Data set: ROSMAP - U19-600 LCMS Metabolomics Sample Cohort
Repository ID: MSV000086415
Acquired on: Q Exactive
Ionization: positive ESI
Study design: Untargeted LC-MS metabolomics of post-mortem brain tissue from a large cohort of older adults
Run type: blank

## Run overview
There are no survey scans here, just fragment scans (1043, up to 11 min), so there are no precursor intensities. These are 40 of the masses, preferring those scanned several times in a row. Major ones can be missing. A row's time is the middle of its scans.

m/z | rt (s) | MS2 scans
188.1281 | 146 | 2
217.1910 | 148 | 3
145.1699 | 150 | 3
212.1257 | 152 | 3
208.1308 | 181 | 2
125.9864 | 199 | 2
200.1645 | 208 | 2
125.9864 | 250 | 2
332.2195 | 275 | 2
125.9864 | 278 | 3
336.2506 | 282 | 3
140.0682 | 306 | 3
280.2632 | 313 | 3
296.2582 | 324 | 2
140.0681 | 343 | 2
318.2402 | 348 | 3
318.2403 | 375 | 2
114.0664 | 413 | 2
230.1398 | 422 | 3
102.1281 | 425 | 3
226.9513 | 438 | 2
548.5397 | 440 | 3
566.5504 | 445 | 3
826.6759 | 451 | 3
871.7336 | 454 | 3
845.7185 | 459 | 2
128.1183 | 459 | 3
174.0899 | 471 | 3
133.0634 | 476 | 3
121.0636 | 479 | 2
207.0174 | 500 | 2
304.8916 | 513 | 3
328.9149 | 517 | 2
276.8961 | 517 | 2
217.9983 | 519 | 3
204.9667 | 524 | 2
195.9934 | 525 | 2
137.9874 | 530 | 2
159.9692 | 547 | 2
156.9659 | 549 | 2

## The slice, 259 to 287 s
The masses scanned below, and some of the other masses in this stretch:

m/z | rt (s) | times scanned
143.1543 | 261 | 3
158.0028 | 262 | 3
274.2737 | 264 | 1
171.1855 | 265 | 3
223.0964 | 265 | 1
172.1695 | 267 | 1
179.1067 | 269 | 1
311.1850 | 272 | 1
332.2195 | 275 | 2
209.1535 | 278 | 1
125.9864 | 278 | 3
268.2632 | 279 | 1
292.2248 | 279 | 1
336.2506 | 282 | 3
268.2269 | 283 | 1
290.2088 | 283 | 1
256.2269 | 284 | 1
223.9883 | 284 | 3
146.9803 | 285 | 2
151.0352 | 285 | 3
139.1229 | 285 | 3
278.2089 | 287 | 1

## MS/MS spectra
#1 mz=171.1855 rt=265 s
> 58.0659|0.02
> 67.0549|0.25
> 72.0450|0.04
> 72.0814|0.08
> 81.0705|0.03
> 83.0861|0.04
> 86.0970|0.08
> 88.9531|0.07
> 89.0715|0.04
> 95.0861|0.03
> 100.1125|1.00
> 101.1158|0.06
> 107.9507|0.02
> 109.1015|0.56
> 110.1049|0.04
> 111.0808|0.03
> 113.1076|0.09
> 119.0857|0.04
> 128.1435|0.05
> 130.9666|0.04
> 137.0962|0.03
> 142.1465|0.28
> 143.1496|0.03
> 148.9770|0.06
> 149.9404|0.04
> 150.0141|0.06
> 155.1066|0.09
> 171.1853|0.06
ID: Likely formula C10H22N2 ([M+H]+, ion C10H23N2+). Confidence 0.85.
Peak formulas, by exact mass: 67.0549 C5H7+; 72.0814 C4H10N+ loss of C6H13N; 83.0861 C6H11+ loss of C4H12N2; 86.0970 C5H12N+ loss of C5H11N; 100.1125 C6H14N+ loss of C4H9N; 113.1076 C6H13N2+ loss of C4H10; 128.1435 C8H18N+ loss of C2H5N; 171.1853 C10H23N2+ (precursor)

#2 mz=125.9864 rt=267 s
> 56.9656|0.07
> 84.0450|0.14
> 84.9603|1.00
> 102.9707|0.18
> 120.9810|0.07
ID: Reads as calcium adduct ion (CaC3H4NO2+). Confidence 0.65.

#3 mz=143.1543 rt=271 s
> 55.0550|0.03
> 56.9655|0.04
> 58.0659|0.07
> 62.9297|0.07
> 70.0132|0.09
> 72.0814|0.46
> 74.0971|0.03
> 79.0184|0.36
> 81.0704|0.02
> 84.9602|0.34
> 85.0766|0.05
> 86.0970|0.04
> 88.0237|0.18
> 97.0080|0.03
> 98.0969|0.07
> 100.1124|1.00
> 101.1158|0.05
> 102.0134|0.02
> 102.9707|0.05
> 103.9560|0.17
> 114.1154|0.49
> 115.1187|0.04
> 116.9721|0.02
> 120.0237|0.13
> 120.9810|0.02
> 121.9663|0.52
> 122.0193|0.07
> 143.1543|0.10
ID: Likely formula C8H18N2 ([M+H]+, ion C8H19N2+). Confidence 0.81.
Peak formulas, by exact mass: 58.0659 C3H8N+ loss of C5H11N; 72.0814 C4H10N+ loss of C4H9N; 85.0766 C4H9N2+ loss of C4H10; 86.0970 C5H12N+ loss of C3H7N; 98.0969 C6H12N+ loss of C2H7N; 100.1124 C6H14N+ loss of C2H5N; 143.1543 C8H19N2+ (precursor)

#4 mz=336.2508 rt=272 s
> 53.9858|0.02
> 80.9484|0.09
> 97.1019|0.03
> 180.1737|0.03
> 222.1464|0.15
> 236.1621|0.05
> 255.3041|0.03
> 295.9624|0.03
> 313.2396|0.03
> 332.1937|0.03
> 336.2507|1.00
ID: Tentatively the lipid Cer 18:1;O2 (C18H35NO3, [M+Na]+).

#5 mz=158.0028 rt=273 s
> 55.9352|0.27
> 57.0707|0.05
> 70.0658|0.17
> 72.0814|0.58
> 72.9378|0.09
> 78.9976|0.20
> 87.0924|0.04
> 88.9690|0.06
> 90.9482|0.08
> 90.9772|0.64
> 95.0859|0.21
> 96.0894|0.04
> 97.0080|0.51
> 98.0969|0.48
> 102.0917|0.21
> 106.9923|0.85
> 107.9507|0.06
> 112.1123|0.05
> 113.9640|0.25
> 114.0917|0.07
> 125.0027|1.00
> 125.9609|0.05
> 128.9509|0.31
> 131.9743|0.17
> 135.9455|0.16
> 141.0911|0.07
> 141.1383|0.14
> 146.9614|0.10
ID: No confident formula. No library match.

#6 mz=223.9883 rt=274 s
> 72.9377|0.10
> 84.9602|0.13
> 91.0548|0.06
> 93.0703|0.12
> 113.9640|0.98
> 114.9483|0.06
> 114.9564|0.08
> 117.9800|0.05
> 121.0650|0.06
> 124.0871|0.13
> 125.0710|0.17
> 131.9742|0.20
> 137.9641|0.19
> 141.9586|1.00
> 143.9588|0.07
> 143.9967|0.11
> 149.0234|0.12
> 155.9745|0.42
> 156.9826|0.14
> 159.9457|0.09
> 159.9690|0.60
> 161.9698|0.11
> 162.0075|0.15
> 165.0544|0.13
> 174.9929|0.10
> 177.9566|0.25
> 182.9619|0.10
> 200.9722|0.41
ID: Reads as inorganic or metal-containing ion. Confidence 0.80.

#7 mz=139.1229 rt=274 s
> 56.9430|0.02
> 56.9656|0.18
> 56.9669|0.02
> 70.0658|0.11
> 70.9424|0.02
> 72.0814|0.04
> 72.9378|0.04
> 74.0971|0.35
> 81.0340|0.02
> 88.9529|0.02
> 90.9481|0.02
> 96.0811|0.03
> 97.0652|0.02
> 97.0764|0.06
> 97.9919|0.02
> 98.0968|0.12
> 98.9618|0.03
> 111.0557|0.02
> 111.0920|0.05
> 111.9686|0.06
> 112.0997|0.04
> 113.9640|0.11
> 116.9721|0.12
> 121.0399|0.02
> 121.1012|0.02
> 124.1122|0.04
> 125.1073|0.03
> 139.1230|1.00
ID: Tentative composition C8H15N2+. This spectrum alone may not be enough to confirm it. Confidence 0.73.
Peak formulas, by exact mass: 70.0658 C4H8N+ loss of C4H7N; 72.0814 C4H10N+ loss of C4H5N; 74.0971 C4H12N+ loss of C4H3N; 96.0811 C6H10N+ loss of C2H5N; 97.0764 C5H9N2+ loss of C3H6; 98.0968 C6H12N+ loss of C2H3N; 111.0920 C6H11N2+ loss of C2H4; 125.1073 C7H13N2+ loss of CH2; 139.1230 C8H15N2+ (precursor)

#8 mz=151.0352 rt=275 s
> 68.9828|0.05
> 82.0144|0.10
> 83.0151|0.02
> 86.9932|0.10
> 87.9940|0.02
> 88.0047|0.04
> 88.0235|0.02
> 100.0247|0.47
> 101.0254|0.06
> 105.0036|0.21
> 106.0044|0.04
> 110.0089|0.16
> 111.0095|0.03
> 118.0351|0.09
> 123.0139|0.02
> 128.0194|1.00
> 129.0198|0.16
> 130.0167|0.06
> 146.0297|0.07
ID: Reads as magnesium adduct ion (MgC5H7N2O2+). Confidence 0.79.

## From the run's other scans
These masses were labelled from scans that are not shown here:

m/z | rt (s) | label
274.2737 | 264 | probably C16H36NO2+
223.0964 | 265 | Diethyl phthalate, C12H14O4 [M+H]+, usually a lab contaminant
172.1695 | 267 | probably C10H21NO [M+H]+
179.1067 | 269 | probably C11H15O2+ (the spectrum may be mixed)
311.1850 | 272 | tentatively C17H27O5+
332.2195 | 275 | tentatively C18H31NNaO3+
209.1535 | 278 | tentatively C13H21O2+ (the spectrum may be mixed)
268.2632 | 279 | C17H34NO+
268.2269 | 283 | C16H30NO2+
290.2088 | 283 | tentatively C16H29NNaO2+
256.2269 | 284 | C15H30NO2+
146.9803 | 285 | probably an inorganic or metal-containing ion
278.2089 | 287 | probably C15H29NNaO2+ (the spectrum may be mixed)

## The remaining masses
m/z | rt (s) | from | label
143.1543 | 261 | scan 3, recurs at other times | probably C8H18N2 [M+H]+ (perhaps background, or a peak's tail)
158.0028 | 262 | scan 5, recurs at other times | no label (perhaps background, or a peak's tail)
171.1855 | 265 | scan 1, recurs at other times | probably C10H22N2 [M+H]+ (perhaps background, or a peak's tail)
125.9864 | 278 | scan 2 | probably a calcium adduct ion
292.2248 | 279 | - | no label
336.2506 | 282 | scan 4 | tentatively Cer 18:1;O2, C18H35NO3 [M+Na]+
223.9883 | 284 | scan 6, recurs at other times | probably an inorganic or metal-containing ion (perhaps background, or a peak's tail)
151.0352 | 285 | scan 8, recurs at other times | probably a magnesium adduct ion (perhaps background, or a peak's tail)
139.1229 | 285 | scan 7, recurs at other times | tentatively C8H15N2+ (perhaps background, or a peak's tail)